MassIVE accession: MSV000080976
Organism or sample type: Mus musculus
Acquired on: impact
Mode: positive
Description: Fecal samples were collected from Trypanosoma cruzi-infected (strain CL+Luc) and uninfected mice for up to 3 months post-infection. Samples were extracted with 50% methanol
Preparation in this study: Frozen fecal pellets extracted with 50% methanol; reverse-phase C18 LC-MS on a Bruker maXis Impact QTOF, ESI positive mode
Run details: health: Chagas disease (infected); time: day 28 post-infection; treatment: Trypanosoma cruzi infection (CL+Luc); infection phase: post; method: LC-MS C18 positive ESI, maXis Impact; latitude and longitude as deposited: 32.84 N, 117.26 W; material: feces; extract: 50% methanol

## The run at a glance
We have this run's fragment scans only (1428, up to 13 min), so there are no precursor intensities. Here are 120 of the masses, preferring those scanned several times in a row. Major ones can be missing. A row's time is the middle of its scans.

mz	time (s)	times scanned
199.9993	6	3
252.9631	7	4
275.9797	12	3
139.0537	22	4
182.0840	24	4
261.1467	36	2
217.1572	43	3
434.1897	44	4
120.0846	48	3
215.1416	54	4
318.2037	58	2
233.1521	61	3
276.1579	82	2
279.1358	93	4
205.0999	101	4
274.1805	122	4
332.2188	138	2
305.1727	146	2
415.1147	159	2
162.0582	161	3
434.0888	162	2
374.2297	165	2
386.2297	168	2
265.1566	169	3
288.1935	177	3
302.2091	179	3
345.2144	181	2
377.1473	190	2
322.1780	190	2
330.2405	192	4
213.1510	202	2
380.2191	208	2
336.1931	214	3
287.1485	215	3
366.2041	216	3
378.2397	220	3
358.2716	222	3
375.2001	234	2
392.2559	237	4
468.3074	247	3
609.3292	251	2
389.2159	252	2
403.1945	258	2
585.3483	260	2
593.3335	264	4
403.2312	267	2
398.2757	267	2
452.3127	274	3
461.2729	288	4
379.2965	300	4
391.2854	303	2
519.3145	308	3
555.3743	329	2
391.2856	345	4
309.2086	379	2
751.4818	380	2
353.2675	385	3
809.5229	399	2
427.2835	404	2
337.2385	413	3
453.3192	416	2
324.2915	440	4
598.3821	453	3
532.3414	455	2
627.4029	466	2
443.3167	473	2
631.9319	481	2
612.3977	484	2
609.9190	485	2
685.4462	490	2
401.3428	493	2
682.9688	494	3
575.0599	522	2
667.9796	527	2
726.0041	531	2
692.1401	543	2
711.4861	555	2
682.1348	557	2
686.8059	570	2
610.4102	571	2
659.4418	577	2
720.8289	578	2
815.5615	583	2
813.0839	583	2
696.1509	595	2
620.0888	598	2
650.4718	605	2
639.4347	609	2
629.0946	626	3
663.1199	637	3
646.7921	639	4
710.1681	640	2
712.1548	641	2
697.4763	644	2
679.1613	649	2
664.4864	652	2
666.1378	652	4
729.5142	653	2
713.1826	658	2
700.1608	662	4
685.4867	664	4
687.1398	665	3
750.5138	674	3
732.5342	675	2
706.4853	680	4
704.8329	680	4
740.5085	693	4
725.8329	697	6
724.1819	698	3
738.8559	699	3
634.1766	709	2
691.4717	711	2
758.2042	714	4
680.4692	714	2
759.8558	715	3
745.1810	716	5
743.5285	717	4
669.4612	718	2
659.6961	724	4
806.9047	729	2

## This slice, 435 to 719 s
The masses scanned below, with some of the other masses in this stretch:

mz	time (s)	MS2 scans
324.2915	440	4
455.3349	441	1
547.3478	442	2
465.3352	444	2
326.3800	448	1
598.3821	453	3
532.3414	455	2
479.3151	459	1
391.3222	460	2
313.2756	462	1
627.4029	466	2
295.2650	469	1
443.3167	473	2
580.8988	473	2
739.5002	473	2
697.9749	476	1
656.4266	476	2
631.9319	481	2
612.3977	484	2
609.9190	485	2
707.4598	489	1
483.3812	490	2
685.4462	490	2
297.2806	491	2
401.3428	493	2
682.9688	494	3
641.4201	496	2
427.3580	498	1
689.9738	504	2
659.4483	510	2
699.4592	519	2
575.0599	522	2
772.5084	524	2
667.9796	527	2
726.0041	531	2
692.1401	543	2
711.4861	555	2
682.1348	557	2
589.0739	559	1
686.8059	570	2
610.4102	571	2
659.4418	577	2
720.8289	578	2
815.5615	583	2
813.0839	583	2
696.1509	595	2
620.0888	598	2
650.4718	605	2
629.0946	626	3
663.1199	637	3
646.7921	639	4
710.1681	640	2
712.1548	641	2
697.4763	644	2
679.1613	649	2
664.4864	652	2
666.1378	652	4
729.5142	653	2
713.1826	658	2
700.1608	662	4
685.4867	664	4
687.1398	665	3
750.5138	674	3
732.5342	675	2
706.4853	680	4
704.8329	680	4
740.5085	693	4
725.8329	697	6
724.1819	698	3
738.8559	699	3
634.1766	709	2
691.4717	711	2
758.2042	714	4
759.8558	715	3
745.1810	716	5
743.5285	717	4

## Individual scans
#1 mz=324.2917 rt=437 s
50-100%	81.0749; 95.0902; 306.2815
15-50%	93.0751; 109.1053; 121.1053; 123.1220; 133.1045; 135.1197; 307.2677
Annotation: Best ion formula, uncertain: C20H38NO2+. A better scan would help confirm this. Much of the strong signal is not assigned to this ion.

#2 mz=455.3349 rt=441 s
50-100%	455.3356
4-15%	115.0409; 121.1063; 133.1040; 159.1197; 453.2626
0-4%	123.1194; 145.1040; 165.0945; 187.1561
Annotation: Best ion formula, uncertain: C24H48NaO6+. A better scan would help confirm this.

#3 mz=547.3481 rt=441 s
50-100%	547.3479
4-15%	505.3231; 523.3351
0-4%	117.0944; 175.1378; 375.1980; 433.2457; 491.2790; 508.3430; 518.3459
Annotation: No formula scored well. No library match.

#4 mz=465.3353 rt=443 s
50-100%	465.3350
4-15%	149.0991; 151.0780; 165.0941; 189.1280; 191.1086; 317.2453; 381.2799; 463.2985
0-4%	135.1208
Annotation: Ion formula C29H46NaO3+; adduct and structure open. Another ion of the same compound would help confirm this.

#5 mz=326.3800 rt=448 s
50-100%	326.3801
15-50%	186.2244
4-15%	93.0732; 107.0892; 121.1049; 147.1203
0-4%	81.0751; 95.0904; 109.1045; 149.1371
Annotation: [M]+ of C22H48N; probably Didecyl-dimethylammonium, CCCCCCCCCC[N+](C)(C)CCCCCCCCCC or a near isomer.

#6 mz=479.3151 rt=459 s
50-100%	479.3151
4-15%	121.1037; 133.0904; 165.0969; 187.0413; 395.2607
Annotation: Best ion formula, uncertain: C29H44NaO4+. A better scan would help confirm this.

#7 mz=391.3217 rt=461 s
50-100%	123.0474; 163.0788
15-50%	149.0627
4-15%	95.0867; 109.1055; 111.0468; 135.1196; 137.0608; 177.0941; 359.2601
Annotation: Best ion formula, uncertain: C25H43O3+. A better scan would help confirm this. Much of the strong signal is not assigned to this ion.

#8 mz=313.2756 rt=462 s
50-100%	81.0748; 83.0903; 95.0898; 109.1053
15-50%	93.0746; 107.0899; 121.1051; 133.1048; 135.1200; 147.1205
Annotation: Best ion formula, uncertain: C19H37O3+. Much of the strong signal is not assigned to this ion.

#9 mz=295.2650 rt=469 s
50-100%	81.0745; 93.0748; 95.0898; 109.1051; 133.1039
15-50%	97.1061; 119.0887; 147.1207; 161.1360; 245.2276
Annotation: Best ion formula, uncertain: C19H35O2+. Much of the strong signal is not assigned to this ion.

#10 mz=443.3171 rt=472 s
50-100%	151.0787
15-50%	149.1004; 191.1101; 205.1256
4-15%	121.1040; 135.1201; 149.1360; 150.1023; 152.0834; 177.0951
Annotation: Best ion formula, uncertain: C28H43O4+. A better scan would help confirm this. Much of the strong signal is not assigned to this ion.

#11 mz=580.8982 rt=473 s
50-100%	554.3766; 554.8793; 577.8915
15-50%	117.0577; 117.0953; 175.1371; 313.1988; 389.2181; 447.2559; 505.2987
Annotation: No formula scored well. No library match.

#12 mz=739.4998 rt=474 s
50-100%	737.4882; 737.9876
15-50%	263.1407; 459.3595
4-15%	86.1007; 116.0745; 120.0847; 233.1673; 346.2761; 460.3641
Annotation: Best ion formula, uncertain: C42H67N4O7+. A better scan would help confirm this.

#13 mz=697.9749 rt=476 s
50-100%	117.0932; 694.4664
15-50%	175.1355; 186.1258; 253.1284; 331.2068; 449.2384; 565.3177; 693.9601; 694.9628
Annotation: No formula scored well. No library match.

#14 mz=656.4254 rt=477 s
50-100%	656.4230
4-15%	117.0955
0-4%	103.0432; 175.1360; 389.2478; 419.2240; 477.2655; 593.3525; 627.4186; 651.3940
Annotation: No formula scored well. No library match.

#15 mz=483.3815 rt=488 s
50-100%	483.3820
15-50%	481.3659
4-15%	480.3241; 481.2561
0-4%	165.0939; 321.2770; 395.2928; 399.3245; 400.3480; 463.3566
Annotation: Best ion formula, uncertain: C30H52NaO3+. A better scan would help confirm this.

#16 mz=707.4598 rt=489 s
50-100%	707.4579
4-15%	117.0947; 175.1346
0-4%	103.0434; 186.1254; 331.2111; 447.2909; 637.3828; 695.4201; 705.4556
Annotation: Best ion formula, uncertain: C34H68NaO13+. A better scan would help confirm this.

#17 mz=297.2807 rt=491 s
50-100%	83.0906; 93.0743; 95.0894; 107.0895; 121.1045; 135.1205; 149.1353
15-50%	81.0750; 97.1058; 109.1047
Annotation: Ion formula C19H37O2+; adduct and structure open. Much of the strong signal is not assigned to this ion.

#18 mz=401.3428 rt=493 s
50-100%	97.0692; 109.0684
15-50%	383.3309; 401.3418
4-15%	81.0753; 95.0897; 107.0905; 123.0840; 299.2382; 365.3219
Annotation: Likely formula C27H44O2 ([M+H]+, ion C27H45O2+). Much of the strong signal is not assigned to this ion.

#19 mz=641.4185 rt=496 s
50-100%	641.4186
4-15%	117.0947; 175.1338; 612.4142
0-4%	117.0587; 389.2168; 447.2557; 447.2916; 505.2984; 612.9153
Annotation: No formula scored well. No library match.

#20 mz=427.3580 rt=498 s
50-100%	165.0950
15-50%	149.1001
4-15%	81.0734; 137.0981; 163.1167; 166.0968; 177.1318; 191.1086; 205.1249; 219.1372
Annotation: Ion formula C29H47O2+; adduct and structure open. A better scan would help confirm this. Much of the strong signal is not assigned to this ion.

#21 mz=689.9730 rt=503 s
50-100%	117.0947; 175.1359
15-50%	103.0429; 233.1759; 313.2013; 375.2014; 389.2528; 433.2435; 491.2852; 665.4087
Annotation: No formula scored well. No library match.

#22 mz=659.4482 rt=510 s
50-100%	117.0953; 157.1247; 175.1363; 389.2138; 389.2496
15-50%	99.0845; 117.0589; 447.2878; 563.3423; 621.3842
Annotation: No formula scored well. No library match.

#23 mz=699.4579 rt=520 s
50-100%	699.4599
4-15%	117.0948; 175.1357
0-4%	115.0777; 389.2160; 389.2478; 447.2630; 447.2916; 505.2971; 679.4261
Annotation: No formula scored well. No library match.

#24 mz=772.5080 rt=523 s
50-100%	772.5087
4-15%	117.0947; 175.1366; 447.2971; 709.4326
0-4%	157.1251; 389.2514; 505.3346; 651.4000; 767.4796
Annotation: No formula scored well. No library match.

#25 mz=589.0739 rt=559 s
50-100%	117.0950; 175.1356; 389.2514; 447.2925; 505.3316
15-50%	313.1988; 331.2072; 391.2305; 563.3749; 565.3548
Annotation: No formula scored well. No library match.

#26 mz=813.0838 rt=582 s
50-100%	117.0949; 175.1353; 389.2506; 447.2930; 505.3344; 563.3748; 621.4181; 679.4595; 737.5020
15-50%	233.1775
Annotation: No formula scored well. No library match.

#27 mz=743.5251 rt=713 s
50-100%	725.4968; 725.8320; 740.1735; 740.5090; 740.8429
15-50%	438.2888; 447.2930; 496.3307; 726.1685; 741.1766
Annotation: No formula scored well. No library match.

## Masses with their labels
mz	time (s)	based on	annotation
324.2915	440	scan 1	tentatively C20H38NO2+ (the spectrum may be mixed)
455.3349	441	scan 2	tentatively C24H48NaO6+
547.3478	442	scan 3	unknown
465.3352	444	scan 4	probably C29H46NaO3+
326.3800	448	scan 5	likely Didecyl-dimethylammonium or an isomer, C22H48N [M]+, usually a lab contaminant
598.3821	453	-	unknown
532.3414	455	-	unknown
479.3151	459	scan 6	tentatively C29H44NaO4+
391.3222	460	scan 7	tentatively C25H43O3+ (the spectrum may be mixed)
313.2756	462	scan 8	tentatively C19H37O3+ (the spectrum may be mixed)
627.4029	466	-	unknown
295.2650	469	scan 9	tentatively C19H35O2+ (the spectrum may be mixed)
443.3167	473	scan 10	tentatively C28H43O4+ (the spectrum may be mixed)
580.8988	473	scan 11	unknown
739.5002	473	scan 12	tentatively C42H67N4O7+
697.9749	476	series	likely a PEG-type polymer or detergent, one of a series 44.026 Da apart in neutral mass
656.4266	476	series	likely a PEG-type polymer or detergent, one of a series 44.026 Da apart in neutral mass
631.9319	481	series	likely a PEG-type polymer or detergent, one of a series 44.026 Da apart in neutral mass
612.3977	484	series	likely a PEG-type polymer or detergent, one of a series 44.026 Da apart in neutral mass
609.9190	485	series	likely a PEG-type polymer or detergent, one of a series 44.026 Da apart in neutral mass
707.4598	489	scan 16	tentatively C34H68NaO13+, in a PEG-type series, so probably a contaminant
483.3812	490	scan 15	tentatively C30H52NaO3+
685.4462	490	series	likely a PEG-type polymer or detergent, one of a series 44.026 Da apart in neutral mass
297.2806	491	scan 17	probably C19H37O2+ (the spectrum may be mixed)
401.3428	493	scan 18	probably C27H44O2 [M+H]+ (the spectrum may be mixed)
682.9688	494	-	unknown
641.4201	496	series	likely a PEG-type polymer or detergent, one of a series 44.026 Da apart in neutral mass
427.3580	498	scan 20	probably C29H47O2+ (the spectrum may be mixed)
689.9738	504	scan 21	unknown
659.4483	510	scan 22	unknown
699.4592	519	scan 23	unknown
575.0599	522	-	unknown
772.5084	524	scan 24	unknown
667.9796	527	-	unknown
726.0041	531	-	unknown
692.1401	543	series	likely a PEG-type polymer or detergent, one of a series 44.026 Da apart in neutral mass
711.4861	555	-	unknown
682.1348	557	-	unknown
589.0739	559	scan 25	unknown
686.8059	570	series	likely a PEG-type polymer or detergent, one of a series 44.026 Da apart in neutral mass
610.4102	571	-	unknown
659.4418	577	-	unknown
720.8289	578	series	likely a PEG-type polymer or detergent, one of a series 44.026 Da apart in neutral mass
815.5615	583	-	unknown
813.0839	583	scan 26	unknown
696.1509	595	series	likely a PEG-type polymer or detergent, one of a series 44.026 Da apart in neutral mass
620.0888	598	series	likely a PEG-type polymer or detergent, one of a series 44.026 Da apart in neutral mass
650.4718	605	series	likely a PEG-type polymer or detergent, one of a series 44.026 Da apart in neutral mass
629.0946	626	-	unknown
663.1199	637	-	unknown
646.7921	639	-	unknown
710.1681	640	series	likely a PEG-type polymer or detergent, one of a series 44.026 Da apart in neutral mass
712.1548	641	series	likely a PEG-type polymer or detergent, one of a series 44.026 Da apart in neutral mass
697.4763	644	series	likely a PEG-type polymer or detergent, one of a series 44.026 Da apart in neutral mass
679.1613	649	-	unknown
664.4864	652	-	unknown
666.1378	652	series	likely a PEG-type polymer or detergent, one of a series 44.026 Da apart in neutral mass
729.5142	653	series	likely a PEG-type polymer or detergent, one of a series 44.026 Da apart in neutral mass
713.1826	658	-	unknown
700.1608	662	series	likely a PEG-type polymer or detergent, one of a series 44.026 Da apart in neutral mass
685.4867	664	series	likely a PEG-type polymer or detergent, one of a series 44.026 Da apart in neutral mass
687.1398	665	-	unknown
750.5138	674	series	likely a PEG-type polymer or detergent, one of a series 44.026 Da apart in neutral mass
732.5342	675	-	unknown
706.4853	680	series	likely a PEG-type polymer or detergent, one of a series 44.026 Da apart in neutral mass
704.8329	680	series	likely a PEG-type polymer or detergent, one of a series 44.026 Da apart in neutral mass
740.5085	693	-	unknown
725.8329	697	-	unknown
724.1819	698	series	likely a PEG-type polymer or detergent, one of a series 44.026 Da apart in neutral mass
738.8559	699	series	likely a PEG-type polymer or detergent, one of a series 44.026 Da apart in neutral mass
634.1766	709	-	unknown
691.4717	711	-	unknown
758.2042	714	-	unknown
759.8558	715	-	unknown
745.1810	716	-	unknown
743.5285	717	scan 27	unknown